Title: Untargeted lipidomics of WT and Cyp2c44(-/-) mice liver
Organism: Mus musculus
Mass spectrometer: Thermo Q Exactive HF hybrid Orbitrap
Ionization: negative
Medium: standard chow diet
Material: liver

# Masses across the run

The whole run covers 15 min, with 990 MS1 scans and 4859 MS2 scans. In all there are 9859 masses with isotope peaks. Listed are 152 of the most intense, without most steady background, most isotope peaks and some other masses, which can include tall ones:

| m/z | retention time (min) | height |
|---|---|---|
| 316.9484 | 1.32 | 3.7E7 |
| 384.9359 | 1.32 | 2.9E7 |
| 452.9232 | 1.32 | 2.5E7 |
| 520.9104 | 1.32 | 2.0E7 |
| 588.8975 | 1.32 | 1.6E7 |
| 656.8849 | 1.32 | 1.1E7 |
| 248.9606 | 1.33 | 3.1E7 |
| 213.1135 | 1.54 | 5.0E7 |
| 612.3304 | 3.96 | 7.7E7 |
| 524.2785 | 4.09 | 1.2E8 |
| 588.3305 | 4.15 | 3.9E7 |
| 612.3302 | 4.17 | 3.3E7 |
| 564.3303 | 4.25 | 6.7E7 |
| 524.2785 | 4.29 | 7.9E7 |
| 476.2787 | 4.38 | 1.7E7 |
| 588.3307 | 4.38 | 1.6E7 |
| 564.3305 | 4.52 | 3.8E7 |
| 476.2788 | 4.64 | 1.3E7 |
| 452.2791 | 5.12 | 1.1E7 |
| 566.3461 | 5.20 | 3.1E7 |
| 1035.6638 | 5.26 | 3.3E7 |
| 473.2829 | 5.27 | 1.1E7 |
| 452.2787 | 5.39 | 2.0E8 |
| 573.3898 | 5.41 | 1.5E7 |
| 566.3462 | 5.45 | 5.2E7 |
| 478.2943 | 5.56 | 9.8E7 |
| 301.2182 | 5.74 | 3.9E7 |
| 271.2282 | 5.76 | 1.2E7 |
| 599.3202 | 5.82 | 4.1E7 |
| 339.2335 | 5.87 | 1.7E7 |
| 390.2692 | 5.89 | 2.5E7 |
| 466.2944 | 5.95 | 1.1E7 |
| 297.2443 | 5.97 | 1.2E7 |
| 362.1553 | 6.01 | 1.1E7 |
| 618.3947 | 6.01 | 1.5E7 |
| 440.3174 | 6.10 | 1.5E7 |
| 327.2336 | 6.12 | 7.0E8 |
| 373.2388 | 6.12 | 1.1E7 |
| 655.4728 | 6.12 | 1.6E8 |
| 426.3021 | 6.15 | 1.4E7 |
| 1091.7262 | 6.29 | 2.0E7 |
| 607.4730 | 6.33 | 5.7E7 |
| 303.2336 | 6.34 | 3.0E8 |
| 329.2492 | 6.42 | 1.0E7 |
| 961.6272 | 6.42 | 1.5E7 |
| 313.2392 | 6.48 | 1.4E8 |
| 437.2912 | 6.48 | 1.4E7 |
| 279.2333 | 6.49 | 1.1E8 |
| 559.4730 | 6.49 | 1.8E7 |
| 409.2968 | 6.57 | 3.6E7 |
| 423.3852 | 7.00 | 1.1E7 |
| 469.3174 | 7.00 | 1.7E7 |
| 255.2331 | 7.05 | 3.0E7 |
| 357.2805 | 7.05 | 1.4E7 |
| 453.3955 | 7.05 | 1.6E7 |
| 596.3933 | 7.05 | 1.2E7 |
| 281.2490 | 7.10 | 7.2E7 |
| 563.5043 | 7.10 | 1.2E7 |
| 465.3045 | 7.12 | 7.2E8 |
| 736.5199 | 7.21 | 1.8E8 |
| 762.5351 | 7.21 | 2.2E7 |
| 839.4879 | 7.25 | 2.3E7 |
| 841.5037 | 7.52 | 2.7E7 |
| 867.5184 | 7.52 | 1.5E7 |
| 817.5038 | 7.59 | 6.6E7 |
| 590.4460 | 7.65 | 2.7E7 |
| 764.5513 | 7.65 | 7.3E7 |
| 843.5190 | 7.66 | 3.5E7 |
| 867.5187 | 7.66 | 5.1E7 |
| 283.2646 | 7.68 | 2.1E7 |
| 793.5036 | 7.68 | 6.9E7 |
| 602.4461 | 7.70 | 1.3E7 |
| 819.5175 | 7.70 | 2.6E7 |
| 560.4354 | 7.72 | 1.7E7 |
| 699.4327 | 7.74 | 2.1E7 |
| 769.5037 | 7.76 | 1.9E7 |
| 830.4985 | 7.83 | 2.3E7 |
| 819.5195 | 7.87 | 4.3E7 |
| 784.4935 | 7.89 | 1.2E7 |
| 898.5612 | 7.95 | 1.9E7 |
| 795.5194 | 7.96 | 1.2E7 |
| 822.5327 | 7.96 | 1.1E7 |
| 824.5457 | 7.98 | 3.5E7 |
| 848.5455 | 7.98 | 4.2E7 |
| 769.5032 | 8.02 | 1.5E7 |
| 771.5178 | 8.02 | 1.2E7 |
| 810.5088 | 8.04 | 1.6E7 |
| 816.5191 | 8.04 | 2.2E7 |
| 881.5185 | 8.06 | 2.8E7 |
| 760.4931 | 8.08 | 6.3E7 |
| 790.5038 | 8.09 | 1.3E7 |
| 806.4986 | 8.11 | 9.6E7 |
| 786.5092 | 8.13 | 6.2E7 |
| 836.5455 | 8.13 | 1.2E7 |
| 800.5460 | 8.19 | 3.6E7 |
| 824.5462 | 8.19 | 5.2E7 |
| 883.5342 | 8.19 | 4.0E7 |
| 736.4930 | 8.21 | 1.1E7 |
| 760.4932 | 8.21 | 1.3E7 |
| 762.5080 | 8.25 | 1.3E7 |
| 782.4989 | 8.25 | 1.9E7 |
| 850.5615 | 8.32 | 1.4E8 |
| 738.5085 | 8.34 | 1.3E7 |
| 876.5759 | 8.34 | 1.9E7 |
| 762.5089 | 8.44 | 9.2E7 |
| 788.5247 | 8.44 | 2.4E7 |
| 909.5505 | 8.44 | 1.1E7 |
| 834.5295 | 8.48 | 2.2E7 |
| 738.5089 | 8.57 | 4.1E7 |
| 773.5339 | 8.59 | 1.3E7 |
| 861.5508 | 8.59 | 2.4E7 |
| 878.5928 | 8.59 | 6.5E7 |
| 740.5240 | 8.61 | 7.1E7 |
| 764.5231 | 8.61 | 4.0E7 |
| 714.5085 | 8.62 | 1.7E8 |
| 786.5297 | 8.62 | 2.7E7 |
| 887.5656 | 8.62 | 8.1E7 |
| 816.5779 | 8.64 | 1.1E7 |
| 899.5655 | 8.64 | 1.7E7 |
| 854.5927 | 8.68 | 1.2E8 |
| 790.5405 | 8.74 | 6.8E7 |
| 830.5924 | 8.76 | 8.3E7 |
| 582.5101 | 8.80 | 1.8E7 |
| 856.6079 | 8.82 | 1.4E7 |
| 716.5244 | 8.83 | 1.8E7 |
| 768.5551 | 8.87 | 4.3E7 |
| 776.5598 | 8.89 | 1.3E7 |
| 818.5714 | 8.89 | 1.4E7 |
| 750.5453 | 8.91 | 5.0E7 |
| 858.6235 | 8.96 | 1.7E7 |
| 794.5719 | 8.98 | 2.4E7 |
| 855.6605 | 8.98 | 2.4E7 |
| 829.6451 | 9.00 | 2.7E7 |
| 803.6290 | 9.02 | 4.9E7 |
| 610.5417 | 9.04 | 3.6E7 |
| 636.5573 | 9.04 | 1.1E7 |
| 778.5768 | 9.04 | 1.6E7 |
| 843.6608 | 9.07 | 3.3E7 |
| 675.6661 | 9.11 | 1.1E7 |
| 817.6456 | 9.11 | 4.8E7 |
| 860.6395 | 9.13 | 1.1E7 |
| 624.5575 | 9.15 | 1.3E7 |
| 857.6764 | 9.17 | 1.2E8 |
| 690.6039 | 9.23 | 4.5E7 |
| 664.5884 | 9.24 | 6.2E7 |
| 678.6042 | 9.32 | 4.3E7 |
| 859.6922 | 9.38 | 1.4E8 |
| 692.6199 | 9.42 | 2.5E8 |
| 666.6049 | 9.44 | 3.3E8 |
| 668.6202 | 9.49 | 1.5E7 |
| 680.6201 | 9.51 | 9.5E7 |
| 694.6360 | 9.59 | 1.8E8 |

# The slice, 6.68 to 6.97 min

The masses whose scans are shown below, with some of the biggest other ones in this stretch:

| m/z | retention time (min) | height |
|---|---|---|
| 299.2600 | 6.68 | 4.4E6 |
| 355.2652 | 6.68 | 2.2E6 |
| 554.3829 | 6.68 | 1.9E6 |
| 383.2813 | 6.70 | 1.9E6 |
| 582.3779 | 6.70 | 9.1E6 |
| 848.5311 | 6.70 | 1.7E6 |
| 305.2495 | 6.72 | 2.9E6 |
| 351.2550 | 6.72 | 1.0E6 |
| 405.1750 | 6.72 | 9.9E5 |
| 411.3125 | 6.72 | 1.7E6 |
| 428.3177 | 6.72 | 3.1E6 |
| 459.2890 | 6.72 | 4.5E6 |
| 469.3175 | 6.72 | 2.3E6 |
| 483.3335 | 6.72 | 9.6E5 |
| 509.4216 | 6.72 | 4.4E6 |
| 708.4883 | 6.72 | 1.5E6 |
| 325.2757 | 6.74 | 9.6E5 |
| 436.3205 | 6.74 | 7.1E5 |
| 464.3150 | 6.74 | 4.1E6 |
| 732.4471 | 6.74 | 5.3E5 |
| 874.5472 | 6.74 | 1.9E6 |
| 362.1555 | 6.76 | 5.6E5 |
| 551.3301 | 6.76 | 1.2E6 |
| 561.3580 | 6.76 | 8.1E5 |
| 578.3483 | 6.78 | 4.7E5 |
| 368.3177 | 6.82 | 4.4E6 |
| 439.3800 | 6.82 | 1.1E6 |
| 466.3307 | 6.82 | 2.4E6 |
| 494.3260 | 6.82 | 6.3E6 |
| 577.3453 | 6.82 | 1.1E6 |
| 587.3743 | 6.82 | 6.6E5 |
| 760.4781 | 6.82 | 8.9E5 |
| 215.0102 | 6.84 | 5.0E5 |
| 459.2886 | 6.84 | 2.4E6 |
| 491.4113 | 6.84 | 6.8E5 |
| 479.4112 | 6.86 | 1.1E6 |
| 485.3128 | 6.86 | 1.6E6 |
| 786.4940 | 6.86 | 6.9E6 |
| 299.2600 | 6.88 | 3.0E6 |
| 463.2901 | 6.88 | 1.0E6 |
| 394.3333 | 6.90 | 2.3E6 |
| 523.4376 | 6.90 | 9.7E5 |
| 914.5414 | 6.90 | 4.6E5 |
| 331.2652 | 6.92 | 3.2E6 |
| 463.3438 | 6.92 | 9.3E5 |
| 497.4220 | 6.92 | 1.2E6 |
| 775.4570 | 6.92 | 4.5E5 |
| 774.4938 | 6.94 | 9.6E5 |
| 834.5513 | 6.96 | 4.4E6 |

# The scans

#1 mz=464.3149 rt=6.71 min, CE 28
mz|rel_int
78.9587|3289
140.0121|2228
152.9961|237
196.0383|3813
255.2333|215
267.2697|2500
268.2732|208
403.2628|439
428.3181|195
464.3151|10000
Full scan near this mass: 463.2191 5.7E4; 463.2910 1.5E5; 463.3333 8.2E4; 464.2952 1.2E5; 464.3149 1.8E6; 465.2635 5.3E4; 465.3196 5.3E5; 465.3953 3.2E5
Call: Ion formula C23H47NO6P-; adduct and structure open. Class: Glycerophospholipids.
Assigned peaks: m/z 78.9587 O3P- | m/z 140.0121 C2H7NO4P- | m/z 152.9961 C3H6O5P- | m/z 196.0383 C5H11NO5P- | m/z 255.2333 C16H31O2- | m/z 267.2697 C18H35O- | m/z 403.2628 C21H40O5P- loss of C2H7NO | m/z 464.3151 precursor

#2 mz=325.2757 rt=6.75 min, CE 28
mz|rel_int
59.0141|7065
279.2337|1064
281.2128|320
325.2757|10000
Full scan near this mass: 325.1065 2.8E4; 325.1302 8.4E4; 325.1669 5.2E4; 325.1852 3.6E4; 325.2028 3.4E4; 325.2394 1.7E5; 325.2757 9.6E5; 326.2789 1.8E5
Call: C20H37O3-; most likely C20H38O3 as [M-H]-. No structure assigned.
Assigned peaks: m/z 59.0141 C2H3O2- | m/z 279.2337 C18H31O2- loss of C2H6O | m/z 281.2128 C17H29O3- loss of C3H8 | m/z 325.2757 precursor

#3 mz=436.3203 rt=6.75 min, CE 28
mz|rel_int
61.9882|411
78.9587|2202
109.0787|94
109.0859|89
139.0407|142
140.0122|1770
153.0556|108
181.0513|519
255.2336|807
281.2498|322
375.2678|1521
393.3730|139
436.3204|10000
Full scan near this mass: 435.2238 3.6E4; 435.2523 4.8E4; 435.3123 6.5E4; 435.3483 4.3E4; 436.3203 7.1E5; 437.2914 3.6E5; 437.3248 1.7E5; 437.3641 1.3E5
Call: Candidate ion formulas, none certain: C22H47NO5P-, score 0.70. If C22H47NO5P-: assigned product ions: 375.2678 C20H40O4P-, 281.2498 C18H33O2-, 255.2336 C16H31O2-, 140.0122 C2H7NO4P-, 78.9587 O3P-. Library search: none.

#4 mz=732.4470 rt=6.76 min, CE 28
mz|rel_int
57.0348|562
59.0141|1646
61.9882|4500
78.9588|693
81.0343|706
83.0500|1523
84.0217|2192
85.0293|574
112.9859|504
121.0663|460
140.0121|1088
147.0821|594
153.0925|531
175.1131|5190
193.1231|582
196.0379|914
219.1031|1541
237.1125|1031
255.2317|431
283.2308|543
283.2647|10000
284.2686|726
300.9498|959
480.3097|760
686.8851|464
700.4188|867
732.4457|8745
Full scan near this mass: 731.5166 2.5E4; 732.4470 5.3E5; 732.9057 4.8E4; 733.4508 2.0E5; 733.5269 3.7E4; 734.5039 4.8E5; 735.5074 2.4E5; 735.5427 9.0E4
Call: Small ions: 153.0925 C9H13O2-, 85.0293 C4H5O2-, 59.0141 C2H3O2-, 57.0348 C3H5O-. Formula: undetermined. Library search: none.

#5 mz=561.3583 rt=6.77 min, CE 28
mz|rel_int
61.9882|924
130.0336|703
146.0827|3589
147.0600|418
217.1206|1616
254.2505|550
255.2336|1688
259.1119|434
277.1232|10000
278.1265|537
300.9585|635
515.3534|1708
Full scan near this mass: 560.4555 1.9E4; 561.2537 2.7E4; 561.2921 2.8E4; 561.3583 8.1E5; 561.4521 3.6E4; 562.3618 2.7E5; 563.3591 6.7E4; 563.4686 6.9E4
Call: Ion formula C28H53N2O7S-; adduct and structure open.
Assigned peaks: m/z 130.0336 C5H8NOS- | m/z 146.0827 C6H12NO3- | m/z 147.0600 C5H11N2OS- | m/z 217.1206 C9H17N2O4- | m/z 255.2336 C16H31O2- | m/z 259.1119 C11H19N2O3S- | m/z 515.3534 C27H51N2O5S- loss of CH2O2

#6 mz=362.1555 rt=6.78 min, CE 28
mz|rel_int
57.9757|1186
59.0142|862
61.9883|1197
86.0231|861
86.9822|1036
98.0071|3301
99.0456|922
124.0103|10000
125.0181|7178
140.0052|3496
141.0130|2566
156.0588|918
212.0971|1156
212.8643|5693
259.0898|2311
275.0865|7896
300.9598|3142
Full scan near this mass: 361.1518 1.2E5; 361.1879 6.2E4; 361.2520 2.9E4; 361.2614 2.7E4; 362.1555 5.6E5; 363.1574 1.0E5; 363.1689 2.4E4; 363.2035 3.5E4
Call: Small ions: 99.0456 C5H7O2-, 59.0142 C2H3O2-. Candidate ion formulas, none certain: C18H24N3O3S-, score 0.17. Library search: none.

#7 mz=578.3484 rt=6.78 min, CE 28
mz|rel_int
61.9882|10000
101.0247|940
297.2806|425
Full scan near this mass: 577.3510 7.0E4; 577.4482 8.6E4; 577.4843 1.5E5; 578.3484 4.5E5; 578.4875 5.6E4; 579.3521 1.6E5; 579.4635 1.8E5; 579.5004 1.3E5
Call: Ion formula C28H53NO9P-; adduct and structure open. Class: Glycerophospholipids. This scan alone may not settle the call.
Assigned peaks: m/z 101.0247 C4H5O3- | m/z 297.2806 C19H37O2-

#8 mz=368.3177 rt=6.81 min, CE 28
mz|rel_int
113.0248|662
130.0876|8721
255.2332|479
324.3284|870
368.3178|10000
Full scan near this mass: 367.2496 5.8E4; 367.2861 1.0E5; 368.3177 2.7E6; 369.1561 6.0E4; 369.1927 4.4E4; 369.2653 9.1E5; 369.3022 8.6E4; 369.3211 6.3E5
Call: C22H42NO3-; most likely C22H43NO3 as [M-H]-. No structure assigned. Class: Carboxylic acids and derivatives.
Assigned peaks: m/z 113.0248 C5H5O3- | m/z 130.0876 C6H12NO2- | m/z 255.2332 C16H31O2- | m/z 324.3284 C21H42NO- loss of CO2 | m/z 368.3178 precursor

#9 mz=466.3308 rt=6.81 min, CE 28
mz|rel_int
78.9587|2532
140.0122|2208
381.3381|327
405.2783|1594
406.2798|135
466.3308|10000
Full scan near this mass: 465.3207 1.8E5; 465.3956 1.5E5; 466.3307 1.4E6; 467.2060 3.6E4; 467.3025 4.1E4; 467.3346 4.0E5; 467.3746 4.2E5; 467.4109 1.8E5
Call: Tentatively the lipid LPE O-18:0 (C23H50NO6P, [M-H]-).
Assigned peaks: m/z 78.9587 O3P- | m/z 140.0122 C2H7NO4P- | m/z 405.2783 C21H42O5P- loss of C2H7NO | m/z 466.3308 precursor

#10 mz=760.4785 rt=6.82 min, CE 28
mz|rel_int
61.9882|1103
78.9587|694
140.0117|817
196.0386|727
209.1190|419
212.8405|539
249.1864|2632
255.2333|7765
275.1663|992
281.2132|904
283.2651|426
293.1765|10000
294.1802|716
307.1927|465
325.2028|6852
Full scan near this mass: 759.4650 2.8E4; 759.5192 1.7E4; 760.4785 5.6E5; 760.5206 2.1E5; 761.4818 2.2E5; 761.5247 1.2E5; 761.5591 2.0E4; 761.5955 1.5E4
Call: Ion formula C39H71NO11P-; adduct and structure open. Class: Glycerophospholipids.
Assigned peaks: m/z 78.9587 O3P- | m/z 140.0117 C2H7NO4P- | m/z 196.0386 C5H11NO5P- | m/z 209.1190 C12H17O3- | m/z 249.1864 C16H25O2- | m/z 255.2333 C16H31O2- | m/z 275.1663 C17H23O3- | m/z 281.2132 C17H29O3- | m/z 283.2651 C18H35O2- | m/z 293.1765 C17H25O4- | m/z 307.1927 C18H27O4- | m/z 325.2028 C18H29O5-

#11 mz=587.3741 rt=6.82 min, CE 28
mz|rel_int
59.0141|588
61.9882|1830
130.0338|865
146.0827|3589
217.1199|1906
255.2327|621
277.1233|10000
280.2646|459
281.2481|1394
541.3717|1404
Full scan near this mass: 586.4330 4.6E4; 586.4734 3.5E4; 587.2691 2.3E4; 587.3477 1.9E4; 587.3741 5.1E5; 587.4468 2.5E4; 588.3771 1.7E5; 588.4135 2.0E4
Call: Ion formula probably C30H55N2O7S-.
Assigned peaks: m/z 59.0141 C2H3O2- | m/z 130.0338 C5H8NOS- | m/z 146.0827 C6H12NO3- | m/z 217.1199 C9H17N2O4- | m/z 255.2327 C16H31O2- | m/z 280.2646 C18H34NO- | m/z 281.2481 C18H33O2-

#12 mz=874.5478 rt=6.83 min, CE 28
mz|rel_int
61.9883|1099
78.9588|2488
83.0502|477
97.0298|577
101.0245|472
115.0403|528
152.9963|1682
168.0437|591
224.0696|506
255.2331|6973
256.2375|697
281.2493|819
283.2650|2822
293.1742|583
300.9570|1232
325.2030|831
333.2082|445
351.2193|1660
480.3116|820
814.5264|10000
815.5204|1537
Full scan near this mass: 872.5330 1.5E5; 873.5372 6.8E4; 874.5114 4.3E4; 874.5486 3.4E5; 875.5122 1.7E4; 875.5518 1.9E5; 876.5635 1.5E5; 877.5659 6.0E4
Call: Ion formula probably C45H81NO13P-.
Assigned peaks: m/z 78.9588 O3P- | m/z 83.0502 C5H7O- | m/z 97.0298 C5H5O2- | m/z 101.0245 C4H5O3- | m/z 115.0403 C5H7O3- | m/z 152.9963 C3H6O5P- | m/z 168.0437 C4H11NO4P- | m/z 224.0696 C7H15NO5P- | m/z 255.2331 C16H31O2- | m/z 281.2493 C18H33O2- | m/z 283.2650 C18H35O2- | m/z 325.2030 C18H29O5- | m/z 333.2082 C20H29O4- | m/z 351.2193 C20H31O5- | m/z 814.5264 C43H77NO11P- loss of C2H4O2

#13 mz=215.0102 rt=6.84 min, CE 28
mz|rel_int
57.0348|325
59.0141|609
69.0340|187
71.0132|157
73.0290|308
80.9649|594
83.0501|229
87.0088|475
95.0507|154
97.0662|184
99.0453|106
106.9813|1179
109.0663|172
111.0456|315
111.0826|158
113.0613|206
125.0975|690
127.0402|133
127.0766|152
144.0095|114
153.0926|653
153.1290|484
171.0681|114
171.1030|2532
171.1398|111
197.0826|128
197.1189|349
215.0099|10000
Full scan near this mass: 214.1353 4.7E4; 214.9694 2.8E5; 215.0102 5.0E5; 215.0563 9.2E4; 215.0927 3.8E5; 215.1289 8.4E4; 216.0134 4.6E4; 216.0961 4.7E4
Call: Small ions: 127.0402 C6H7O3-, 111.0456 C6H7O2-, 95.0507 C6H7O-, 87.0088 C3H3O3-, 83.0501 C5H7O-, 73.0290 C3H5O2-, 59.0141 C2H3O2-, 57.0348 C3H5O-. Formula: undetermined. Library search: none. The spectrum may be mixed.

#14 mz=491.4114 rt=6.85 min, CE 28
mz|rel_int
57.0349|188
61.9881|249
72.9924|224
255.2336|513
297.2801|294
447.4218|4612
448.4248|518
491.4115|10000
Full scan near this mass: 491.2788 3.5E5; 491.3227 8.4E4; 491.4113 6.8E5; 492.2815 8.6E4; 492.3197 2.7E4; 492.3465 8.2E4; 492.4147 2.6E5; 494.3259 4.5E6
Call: C31H55O4-; most likely C31H56O4 as [M-H]-. No structure assigned. Class: Fatty Acyls.
Assigned peaks: m/z 57.0349 C3H5O- | m/z 72.9924 C2HO3- | m/z 255.2336 C16H31O2- | m/z 297.2801 C19H37O2- | m/z 447.4218 C30H55O2- loss of CO2 | m/z 491.4115 precursor

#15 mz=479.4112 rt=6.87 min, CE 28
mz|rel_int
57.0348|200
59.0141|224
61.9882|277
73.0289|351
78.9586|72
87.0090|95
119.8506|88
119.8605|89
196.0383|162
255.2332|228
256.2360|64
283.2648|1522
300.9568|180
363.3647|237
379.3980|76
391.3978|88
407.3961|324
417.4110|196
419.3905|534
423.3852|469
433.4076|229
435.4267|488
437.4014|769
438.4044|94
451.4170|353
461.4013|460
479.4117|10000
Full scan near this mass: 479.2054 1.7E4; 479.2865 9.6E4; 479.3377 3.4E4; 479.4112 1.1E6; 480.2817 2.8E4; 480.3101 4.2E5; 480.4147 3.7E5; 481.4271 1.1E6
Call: Ion formula C30H55O4-; adduct and structure open.
Assigned peaks: m/z 57.0348 C3H5O- | m/z 59.0141 C2H3O2- | m/z 73.0289 C3H5O2- | m/z 87.0090 C3H3O3- | m/z 255.2332 C16H31O2- | m/z 283.2648 C18H35O2- | m/z 363.3647 C25H47O- | m/z 417.4110 C29H53O- loss of CH2O3 | m/z 419.3905 C28H51O2- loss of C2H4O2 | m/z 423.3852 C27H51O3- loss of C3H4O | m/z 433.4076 C29H53O2- loss of CH2O2 | m/z 437.4014 C28H53O3- loss of C2H2O | m/z 451.4170 C29H55O3- loss of CO | m/z 461.4013 C30H53O3- loss of H2O | m/z 479.4117 precursor

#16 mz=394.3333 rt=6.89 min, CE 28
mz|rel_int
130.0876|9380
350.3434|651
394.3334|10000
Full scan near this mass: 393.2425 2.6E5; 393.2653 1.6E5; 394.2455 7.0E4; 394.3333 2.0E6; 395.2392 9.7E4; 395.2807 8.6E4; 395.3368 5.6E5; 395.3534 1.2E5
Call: C24H44NO3-; most likely C24H45NO3 as [M-H]-. No structure assigned. Class: Carboxylic acids and derivatives.
Assigned peaks: m/z 130.0876 C6H12NO2- | m/z 350.3434 C23H44NO- loss of CO2 | m/z 394.3334 precursor

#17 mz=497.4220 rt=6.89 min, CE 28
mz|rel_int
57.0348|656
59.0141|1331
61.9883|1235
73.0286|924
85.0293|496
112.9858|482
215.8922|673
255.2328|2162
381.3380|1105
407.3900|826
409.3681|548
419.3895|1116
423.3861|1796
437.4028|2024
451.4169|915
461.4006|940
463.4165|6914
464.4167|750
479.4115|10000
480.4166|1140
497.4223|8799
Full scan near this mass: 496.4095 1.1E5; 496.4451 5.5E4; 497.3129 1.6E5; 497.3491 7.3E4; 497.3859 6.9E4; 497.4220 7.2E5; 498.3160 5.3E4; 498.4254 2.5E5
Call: Ion formula C30H57O5-; adduct and structure open.
Assigned peaks: m/z 57.0348 C3H5O- | m/z 59.0141 C2H3O2- | m/z 73.0286 C3H5O2- | m/z 85.0293 C4H5O2- | m/z 255.2328 C16H31O2- | m/z 381.3380 C24H45O3- | m/z 407.3900 C27H51O2- loss of C3H6O3 | m/z 409.3681 C26H49O3- loss of C4H8O2 | m/z 419.3895 C28H51O2- loss of C2H6O3 | m/z 423.3861 C27H51O3- loss of C3H6O2 | m/z 451.4169 C29H55O3- loss of CH2O2 | m/z 461.4006 C30H53O3- loss of 2 H2O | m/z 479.4115 C30H55O4- loss of H2O | m/z 497.4223 precursor

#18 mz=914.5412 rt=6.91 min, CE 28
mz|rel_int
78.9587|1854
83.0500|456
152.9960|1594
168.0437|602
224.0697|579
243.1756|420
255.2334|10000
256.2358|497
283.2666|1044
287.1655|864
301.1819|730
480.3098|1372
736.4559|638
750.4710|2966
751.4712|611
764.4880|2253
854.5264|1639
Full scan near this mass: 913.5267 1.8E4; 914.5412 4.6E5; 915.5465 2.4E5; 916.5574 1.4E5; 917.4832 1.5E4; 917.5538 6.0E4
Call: Tentatively the lipid PC 38:6;O4 (C46H80NO12P, [M+HCOO]-).
Assigned peaks: m/z 78.9587 O3P- | m/z 83.0500 C5H7O- | m/z 152.9960 C3H6O5P- | m/z 168.0437 C4H11NO4P- | m/z 224.0697 C7H15NO5P- | m/z 243.1756 C17H23O- | m/z 255.2334 C16H31O2- | m/z 287.1655 C18H23O3- | m/z 301.1819 C19H25O3- | m/z 480.3098 C23H47NO7P- | m/z 736.4559 C40H67NO9P- | m/z 750.4710 C41H69NO9P- | m/z 751.4712 C45H68O7P- | m/z 764.4880 C42H71NO9P-

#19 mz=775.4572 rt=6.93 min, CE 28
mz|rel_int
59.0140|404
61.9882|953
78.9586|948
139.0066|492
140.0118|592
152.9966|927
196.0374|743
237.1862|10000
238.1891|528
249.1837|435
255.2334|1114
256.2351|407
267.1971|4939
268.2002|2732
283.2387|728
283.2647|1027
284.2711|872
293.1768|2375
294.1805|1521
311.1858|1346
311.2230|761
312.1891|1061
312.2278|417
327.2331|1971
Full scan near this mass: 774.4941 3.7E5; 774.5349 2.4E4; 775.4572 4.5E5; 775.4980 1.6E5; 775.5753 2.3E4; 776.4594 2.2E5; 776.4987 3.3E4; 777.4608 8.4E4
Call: Fragments are those of a phosphatidylglycerol (or its isomer BMP). Mass fits PG 15:2_22:6, C43H69O10P, as [M-H]-. Double-bond positions are not determined.
Assigned peaks: m/z 59.0140 C2H3O2- | m/z 78.9586 O3P- | m/z 152.9966 C3H6O5P- | m/z 237.1862 C15H25O2- | m/z 255.2334 C16H31O2- | m/z 267.1971 C16H27O3- | m/z 283.2647 C18H35O2- | m/z 293.1768 C17H25O4- | m/z 311.1858 C17H27O5- | m/z 311.2230 C18H31O4- | m/z 312.1891 C24H24-• | m/z 327.2331 C22H31O2-

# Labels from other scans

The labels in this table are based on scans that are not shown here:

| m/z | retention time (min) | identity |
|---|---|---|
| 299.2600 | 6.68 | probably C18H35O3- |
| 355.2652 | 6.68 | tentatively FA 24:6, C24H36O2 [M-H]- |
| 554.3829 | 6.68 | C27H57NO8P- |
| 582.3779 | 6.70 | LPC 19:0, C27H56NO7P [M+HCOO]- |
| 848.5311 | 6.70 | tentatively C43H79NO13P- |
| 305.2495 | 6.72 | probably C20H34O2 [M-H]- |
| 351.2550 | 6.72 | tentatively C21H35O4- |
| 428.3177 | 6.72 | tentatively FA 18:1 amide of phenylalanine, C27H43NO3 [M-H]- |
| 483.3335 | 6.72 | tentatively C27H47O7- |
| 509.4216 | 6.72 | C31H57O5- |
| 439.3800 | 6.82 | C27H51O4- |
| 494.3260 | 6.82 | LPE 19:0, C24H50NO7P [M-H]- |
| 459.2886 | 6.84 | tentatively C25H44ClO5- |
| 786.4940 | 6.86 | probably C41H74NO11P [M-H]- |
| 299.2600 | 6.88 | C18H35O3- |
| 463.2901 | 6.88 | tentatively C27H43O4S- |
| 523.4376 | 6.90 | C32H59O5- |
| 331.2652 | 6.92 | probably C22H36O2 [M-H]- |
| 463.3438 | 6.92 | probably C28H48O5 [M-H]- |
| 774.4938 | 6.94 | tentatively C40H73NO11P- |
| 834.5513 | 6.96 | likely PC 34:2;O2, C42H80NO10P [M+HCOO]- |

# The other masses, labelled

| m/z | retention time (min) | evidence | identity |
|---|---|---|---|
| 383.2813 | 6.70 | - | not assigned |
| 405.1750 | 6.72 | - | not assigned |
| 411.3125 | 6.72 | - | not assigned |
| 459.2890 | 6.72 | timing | probably [M+Cl]- of the molecule that gives 483.3335 (tentatively C25H44O5) |
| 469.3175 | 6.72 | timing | probably [M+HCOO]- of the molecule that gives 483.3335 (tentatively C25H44O5) |
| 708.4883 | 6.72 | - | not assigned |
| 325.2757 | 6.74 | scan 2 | probably C20H38O3 [M-H]- |
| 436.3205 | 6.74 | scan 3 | not assigned |
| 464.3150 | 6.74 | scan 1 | C23H47NO6P- |
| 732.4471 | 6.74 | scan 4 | not assigned |
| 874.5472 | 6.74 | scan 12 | tentatively C45H81NO13P- |
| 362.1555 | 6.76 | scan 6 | not assigned |
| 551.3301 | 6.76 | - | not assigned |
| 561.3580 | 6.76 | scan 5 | C28H53N2O7S- |
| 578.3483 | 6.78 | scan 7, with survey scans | probably an isotope peak of 577.3453, and not the ion that its scan alone suggests |
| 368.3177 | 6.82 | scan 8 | probably C22H43NO3 [M-H]- |
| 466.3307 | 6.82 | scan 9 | tentatively LPE O-18:0, C23H50NO6P [M-H]- |
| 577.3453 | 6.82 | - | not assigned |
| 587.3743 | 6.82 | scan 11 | tentatively C30H55N2O7S- |
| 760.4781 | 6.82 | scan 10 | C39H71NO11P- |
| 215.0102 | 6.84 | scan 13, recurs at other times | not assigned (perhaps background, or a peak's tail) |
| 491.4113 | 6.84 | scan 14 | probably C31H56O4 [M-H]- |
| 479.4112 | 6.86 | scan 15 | C30H55O4- |
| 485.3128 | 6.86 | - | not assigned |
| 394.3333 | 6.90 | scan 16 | probably C24H45NO3 [M-H]- |
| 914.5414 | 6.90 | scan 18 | tentatively PC 38:6;O4, C46H80NO12P [M+HCOO]- |
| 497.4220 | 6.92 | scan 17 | C30H57O5- |
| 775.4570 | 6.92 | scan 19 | PG 15:2_22:6 or its isomer BMP, C43H69O10P [M-H]- |

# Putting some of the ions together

- At 6.72 min, 3 masses probably come from one molecule, C25H44O5: 483.3335 [M+CH3COO]-, 469.3175 [M+HCOO]- and 459.2890 [M+Cl]-.